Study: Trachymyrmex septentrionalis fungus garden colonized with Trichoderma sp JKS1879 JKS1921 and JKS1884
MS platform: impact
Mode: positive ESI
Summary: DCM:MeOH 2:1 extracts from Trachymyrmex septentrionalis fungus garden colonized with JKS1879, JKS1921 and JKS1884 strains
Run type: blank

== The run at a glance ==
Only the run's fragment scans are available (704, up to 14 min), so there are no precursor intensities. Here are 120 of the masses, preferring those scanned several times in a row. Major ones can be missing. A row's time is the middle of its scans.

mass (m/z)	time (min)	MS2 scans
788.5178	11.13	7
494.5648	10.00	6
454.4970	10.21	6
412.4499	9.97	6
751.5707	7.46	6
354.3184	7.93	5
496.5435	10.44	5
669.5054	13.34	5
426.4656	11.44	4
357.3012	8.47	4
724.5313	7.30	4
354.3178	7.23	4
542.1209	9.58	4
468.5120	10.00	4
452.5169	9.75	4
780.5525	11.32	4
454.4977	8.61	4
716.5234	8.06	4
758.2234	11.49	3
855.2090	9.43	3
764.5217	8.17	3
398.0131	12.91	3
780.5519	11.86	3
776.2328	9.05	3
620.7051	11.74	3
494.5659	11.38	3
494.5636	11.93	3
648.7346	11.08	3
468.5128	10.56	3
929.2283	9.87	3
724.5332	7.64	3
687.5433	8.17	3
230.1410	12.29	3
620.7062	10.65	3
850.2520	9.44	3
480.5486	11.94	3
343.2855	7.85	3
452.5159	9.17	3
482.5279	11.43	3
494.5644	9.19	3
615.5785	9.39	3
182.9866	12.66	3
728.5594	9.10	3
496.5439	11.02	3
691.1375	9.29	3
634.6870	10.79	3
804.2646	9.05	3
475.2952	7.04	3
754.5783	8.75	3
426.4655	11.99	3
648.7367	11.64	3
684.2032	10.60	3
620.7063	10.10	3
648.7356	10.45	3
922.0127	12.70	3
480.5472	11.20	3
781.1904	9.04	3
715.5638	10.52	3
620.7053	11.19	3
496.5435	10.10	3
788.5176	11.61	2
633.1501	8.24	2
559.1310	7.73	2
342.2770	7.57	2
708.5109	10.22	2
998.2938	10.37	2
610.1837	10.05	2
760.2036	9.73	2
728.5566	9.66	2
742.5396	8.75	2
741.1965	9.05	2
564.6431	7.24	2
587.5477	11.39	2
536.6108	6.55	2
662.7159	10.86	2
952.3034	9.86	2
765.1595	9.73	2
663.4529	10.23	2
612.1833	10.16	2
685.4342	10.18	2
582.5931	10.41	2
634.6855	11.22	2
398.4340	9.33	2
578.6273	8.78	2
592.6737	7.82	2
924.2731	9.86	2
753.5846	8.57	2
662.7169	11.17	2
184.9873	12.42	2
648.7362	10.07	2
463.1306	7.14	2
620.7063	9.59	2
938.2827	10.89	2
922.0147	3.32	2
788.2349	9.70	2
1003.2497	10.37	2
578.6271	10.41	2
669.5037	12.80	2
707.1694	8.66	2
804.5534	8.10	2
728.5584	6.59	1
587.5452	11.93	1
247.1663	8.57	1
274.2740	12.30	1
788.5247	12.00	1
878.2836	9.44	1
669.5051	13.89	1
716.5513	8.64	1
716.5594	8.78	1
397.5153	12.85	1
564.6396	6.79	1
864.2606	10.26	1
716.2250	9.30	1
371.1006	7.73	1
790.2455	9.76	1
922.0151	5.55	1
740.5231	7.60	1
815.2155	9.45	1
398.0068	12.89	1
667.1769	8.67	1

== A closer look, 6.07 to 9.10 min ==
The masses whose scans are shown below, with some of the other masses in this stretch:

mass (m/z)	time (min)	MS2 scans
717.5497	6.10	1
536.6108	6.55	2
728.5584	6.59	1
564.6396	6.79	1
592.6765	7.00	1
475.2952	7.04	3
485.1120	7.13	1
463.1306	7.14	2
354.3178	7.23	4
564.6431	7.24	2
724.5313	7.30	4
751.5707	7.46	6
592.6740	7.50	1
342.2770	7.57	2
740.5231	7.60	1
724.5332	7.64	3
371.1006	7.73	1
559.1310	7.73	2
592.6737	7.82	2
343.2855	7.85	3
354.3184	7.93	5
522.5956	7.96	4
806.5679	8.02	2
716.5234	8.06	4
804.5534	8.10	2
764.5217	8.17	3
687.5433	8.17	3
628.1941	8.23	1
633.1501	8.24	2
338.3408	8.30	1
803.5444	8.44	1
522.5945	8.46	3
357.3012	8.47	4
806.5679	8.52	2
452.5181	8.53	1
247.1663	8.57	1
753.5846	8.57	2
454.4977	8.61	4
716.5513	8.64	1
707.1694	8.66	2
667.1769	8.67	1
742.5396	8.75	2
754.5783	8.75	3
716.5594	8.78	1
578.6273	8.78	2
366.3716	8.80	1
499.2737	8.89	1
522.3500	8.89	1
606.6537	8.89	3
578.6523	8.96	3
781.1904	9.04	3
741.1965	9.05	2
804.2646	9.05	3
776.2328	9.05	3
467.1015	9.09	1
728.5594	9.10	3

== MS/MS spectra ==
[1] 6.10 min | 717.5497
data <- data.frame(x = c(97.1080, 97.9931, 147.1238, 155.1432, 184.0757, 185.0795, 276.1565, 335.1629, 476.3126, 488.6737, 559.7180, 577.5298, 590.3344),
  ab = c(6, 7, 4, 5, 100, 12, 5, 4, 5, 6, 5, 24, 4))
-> Tentatively the lipid SM 34:2;O3 (C39H77N2O7P, [M+H]+).
Assigned peaks: m/z 476.3126 C24H47NO6P+; m/z 155.1432 C10H19O+

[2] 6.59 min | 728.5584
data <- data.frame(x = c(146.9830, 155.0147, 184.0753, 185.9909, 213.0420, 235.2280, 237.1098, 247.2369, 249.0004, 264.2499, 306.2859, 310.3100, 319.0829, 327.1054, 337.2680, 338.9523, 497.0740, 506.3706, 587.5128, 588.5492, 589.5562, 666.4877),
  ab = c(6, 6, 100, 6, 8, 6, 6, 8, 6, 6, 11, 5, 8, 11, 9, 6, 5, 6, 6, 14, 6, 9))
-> Ion formula probably C41H79NO7P+.
Assigned peaks: m/z 666.4877 C38H69NO6P+; m/z 589.5562 C39H73O3+ loss of C2H6NO4P; m/z 588.5492 C35H75NO3P+ loss of C6H4O4; m/z 310.3100 C20H40NO+

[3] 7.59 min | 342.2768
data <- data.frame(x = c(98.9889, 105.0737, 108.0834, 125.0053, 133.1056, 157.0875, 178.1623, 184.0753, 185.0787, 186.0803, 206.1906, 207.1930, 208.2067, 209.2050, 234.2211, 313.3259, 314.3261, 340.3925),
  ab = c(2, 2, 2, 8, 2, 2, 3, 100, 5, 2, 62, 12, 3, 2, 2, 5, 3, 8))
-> Ranked ion formulas (unconfirmed): C23H36NO+ 0.42. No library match.

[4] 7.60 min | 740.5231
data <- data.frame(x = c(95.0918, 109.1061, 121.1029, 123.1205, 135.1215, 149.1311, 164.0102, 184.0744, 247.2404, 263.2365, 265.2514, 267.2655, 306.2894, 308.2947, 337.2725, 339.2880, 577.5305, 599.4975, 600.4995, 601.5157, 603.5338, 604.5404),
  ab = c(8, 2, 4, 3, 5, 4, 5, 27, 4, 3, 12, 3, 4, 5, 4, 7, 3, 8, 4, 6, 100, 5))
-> Ranked ion formulas (unconfirmed): C39H76NNaO8P+ 0.08. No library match.

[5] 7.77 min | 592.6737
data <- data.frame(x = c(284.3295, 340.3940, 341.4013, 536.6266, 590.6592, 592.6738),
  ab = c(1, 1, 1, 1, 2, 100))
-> Ion formula C41H86N+; adduct and structure open.

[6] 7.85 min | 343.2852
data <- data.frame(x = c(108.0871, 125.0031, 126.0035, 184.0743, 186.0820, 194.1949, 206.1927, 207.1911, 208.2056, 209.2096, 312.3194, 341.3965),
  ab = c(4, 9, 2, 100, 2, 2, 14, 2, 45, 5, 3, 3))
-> Ranked ion formulas (unconfirmed): C21H35N4+ 0.12. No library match.

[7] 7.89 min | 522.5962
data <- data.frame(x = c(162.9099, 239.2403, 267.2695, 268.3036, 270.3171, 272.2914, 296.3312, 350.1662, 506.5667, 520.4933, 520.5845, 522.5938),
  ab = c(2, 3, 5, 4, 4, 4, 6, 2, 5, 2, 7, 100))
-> Ranked ion formulas (unconfirmed): C36H76N+ 0.46. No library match.

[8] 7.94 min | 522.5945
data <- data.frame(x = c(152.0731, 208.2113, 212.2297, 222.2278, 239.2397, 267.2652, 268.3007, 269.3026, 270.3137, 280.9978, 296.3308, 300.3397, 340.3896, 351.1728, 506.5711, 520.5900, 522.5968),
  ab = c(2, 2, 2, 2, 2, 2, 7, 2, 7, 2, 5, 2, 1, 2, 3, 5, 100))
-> Ion formula probably C36H76N+.

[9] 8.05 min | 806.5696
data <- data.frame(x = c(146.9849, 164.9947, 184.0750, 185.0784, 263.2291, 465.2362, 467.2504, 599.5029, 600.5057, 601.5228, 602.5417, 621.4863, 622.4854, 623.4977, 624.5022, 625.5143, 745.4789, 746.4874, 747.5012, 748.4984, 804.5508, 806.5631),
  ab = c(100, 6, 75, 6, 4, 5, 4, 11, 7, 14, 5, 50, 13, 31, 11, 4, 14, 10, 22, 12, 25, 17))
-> Likely formula C46H80NO8P ([M+H]+, ion C46H81NO8P+). Class: Glycerophospholipids. A better scan would help confirm this.
Assigned peaks: m/z 748.4984 C42H71NO8P+ loss of C4H10; m/z 747.5012 C43H72O8P+ loss of C3H9N; m/z 746.4874 C43H71O8P+•; m/z 601.5228 C39H69O4+; m/z 184.0750 C5H15NO4P+; m/z 164.9947 C4H6O5P+; m/z 146.9849 C4H4O4P+

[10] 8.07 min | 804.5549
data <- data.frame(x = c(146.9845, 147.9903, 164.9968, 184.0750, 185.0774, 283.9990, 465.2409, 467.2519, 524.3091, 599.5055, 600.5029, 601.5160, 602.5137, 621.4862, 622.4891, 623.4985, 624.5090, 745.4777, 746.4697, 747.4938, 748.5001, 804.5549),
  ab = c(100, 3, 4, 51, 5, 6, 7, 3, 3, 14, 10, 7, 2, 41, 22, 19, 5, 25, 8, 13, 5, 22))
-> Tentatively the lipid PC 36:4 (C44H80NO8P, [M+Na]+).
Assigned peaks: m/z 747.4938 C41H73NaO8P+ loss of C3H7N; m/z 745.4777 C41H71NaO8P+ loss of C3H9N; m/z 624.5090 C35H72NNaO4P+ loss of C9H8O4; m/z 146.9845 C4H4O4P+

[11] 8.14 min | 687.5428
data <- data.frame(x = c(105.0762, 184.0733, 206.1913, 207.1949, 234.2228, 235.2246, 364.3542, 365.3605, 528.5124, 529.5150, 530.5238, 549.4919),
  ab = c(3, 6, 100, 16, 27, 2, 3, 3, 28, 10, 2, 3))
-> Probably PE-Cer 36:2;O2, C38H75N2O6P, as [M+H]+.
Assigned peaks: m/z 234.2228 C16H28N+; m/z 206.1913 C14H24N+; m/z 184.0733 C5H15NO4P+

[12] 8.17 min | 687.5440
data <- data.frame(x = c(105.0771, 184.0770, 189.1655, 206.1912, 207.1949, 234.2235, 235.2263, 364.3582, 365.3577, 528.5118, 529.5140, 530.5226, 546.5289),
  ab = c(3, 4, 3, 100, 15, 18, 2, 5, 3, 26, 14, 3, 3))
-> Probably PE-Cer 36:2;O2, C38H75N2O6P, as [M+H]+.
Assigned peaks: m/z 364.3582 C24H46NO+; m/z 234.2235 C16H28N+; m/z 206.1912 C14H24N+; m/z 184.0770 C12H10NO+

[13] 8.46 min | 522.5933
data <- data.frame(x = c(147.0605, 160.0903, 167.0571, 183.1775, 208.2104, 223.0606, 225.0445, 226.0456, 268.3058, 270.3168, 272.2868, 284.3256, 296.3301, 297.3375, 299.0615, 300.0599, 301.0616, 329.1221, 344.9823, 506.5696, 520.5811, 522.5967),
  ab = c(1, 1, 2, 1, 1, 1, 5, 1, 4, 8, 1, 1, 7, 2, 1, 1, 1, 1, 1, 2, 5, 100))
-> Ion formula probably C36H76N+. A better scan would help confirm this.

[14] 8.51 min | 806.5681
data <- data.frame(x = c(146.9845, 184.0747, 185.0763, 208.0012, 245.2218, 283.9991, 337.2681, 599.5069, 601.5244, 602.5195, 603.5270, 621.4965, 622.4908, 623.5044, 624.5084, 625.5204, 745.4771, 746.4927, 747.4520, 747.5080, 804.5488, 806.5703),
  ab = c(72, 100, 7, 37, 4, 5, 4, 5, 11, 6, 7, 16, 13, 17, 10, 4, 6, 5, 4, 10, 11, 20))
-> Likely formula C46H80NO8P ([M+H]+, ion C46H81NO8P+).
Assigned peaks: m/z 806.5703 precursor; m/z 602.5195 C38H68NO4+; m/z 601.5244 C39H69O4+; m/z 599.5069 C39H67O4+; m/z 283.9991 C10H7NO7P+; m/z 208.0012 C5H7NO6P+; m/z 184.0747 C5H15NO4P+; m/z 146.9845 C4H4O4P+

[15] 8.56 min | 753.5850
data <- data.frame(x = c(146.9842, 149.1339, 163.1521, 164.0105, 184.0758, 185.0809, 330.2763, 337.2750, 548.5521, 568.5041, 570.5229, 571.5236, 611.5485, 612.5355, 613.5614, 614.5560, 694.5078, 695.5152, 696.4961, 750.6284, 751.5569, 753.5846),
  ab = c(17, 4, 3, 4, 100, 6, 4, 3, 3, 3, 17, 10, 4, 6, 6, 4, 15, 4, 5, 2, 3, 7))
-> Ion formula probably C41H83N2NaO6P+.
Assigned peaks: m/z 753.5846 precursor; m/z 149.1339 C11H17+; m/z 146.9842 C4H4O4P+

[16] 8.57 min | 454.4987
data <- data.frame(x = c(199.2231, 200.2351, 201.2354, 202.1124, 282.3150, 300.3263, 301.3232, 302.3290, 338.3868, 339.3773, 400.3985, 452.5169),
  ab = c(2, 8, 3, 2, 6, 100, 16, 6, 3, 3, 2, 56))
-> Ion formula probably C30H64NO+.
Assigned peaks: m/z 300.3263 C19H42NO+ loss of C11H22; m/z 282.3150 C19H40N+ loss of C11H24O

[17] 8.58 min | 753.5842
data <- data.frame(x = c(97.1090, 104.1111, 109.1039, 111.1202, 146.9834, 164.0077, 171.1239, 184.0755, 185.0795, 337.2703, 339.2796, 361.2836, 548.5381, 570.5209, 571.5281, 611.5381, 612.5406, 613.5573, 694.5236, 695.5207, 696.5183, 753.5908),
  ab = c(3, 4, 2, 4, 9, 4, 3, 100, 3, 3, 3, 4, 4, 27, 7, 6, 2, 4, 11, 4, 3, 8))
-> Ion formula probably C41H83N2NaO6P+.
Assigned peaks: m/z 753.5908 precursor; m/z 694.5236 C38H74NNaO6P+ loss of C3H9N; m/z 146.9834 C2H5NaO4P+

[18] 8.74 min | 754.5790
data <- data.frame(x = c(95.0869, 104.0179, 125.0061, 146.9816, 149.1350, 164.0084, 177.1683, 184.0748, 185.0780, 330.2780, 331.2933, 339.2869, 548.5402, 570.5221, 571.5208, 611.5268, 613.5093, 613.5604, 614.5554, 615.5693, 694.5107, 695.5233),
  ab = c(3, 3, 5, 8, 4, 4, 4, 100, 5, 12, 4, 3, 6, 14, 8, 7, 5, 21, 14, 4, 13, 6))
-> Ion formula probably C43H81NO7P+.
Assigned peaks: m/z 614.5554 C40H72NO3+ loss of C3H9O4P; m/z 613.5604 C41H73O3+ loss of C2H8NO4P; m/z 548.5402 C36H70NO2+; m/z 184.0748 C5H15NO4P+

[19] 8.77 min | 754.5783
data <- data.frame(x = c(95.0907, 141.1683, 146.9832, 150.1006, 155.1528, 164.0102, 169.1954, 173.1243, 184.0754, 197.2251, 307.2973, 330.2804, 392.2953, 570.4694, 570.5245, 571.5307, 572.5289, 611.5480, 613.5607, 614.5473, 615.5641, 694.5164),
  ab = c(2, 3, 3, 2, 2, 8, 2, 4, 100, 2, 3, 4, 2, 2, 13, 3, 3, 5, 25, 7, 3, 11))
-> Ion formula probably C43H81NO7P+. Class: Glycerophospholipids.
Assigned peaks: m/z 694.5164 C40H73NO6P+ loss of C3H8O; m/z 613.5607 C41H73O3+ loss of C2H8NO4P; m/z 611.5480 C41H71O3+

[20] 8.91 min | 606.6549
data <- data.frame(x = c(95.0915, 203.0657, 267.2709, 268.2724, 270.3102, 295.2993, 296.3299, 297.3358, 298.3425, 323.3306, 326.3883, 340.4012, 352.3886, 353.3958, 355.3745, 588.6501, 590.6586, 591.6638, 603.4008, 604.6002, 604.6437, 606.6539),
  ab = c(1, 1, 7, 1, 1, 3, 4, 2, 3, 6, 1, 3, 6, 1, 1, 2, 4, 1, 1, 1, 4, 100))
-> Mass differences fit H2O to 588.6501. Formula: undetermined. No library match.

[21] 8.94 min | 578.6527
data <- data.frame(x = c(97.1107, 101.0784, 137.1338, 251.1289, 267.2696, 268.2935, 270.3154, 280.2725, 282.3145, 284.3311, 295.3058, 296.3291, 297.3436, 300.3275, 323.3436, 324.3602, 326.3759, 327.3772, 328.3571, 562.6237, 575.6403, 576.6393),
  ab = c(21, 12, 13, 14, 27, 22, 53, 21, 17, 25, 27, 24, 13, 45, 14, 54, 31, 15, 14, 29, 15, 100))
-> Formula: undetermined. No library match.

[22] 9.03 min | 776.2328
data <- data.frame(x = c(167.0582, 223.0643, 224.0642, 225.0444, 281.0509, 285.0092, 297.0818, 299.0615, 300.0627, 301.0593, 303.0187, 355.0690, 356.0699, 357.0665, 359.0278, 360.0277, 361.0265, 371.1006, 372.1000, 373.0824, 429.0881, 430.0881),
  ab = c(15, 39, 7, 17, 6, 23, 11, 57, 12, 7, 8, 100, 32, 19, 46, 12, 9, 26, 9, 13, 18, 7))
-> Reads as siloxane background ion.

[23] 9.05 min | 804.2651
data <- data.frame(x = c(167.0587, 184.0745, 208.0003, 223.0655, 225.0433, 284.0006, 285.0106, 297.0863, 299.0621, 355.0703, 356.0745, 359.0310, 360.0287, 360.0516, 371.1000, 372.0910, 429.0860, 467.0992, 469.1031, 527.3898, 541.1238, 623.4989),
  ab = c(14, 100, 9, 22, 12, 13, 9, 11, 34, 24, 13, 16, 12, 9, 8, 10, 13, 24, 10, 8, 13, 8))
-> Reads as siloxane background ion. A better scan would help confirm this.

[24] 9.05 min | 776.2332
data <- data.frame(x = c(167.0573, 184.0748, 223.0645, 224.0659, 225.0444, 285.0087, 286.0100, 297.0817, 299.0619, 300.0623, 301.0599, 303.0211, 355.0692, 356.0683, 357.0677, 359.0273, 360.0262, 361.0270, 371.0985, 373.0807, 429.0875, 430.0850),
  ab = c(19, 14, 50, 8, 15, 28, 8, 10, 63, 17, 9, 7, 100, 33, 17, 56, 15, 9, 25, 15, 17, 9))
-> Reads as siloxane background ion.

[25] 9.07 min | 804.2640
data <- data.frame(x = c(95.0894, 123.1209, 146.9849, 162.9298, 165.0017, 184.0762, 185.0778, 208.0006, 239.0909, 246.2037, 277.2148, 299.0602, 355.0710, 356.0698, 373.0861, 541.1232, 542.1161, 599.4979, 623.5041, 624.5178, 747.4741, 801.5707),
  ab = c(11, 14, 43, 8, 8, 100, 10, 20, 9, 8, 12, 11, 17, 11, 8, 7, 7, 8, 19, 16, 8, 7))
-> Reads as siloxane background ion. A better scan would help confirm this.

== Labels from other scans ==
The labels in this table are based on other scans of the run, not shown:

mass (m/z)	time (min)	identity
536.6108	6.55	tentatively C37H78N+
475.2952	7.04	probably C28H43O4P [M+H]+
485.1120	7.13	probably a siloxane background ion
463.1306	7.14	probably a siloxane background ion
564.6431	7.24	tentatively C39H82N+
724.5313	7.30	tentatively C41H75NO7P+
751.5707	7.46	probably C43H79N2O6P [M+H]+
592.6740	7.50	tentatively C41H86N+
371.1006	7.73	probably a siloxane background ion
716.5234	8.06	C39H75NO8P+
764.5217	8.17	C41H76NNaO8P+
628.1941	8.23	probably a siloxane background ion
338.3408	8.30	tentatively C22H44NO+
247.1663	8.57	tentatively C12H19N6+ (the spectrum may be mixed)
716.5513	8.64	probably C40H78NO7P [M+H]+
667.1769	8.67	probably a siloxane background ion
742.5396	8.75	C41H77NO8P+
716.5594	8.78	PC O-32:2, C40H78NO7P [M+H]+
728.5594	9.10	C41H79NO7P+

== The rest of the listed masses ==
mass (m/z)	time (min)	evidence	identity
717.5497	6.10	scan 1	tentatively SM 34:2;O3, C39H77N2O7P [M+H]+
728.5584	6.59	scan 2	tentatively C41H79NO7P+
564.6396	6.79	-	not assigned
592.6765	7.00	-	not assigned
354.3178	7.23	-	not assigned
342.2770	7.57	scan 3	not assigned
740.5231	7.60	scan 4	not assigned
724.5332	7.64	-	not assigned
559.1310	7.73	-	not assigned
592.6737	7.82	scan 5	probably C41H86N+
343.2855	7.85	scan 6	not assigned
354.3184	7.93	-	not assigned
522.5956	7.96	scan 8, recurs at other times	tentatively C36H76N+ (perhaps background, or a peak's tail)
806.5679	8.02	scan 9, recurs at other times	probably C46H80NO8P [M+H]+ (perhaps background, or a peak's tail)
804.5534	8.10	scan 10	tentatively PC 36:4, C44H80NO8P [M+Na]+
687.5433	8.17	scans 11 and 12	likely PE-Cer 36:2;O2, C38H75N2O6P [M+H]+
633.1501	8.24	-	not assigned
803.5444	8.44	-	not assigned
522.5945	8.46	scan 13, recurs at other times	tentatively C36H76N+ (perhaps background, or a peak's tail)
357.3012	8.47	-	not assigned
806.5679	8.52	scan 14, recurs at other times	probably C46H80NO8P [M+H]+ (perhaps background, or a peak's tail)
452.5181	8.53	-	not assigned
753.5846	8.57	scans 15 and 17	tentatively C41H83N2NaO6P+
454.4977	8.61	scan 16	tentatively C30H64NO+
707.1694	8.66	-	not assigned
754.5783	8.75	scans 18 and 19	tentatively C43H81NO7P+
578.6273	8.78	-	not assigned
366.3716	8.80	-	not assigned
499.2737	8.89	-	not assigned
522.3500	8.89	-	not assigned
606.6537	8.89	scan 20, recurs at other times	not assigned (perhaps background, or a peak's tail)
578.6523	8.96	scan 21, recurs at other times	not assigned (perhaps background, or a peak's tail)
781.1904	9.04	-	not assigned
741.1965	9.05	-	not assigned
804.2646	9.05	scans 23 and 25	probably a siloxane background ion
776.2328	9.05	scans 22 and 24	probably a siloxane background ion
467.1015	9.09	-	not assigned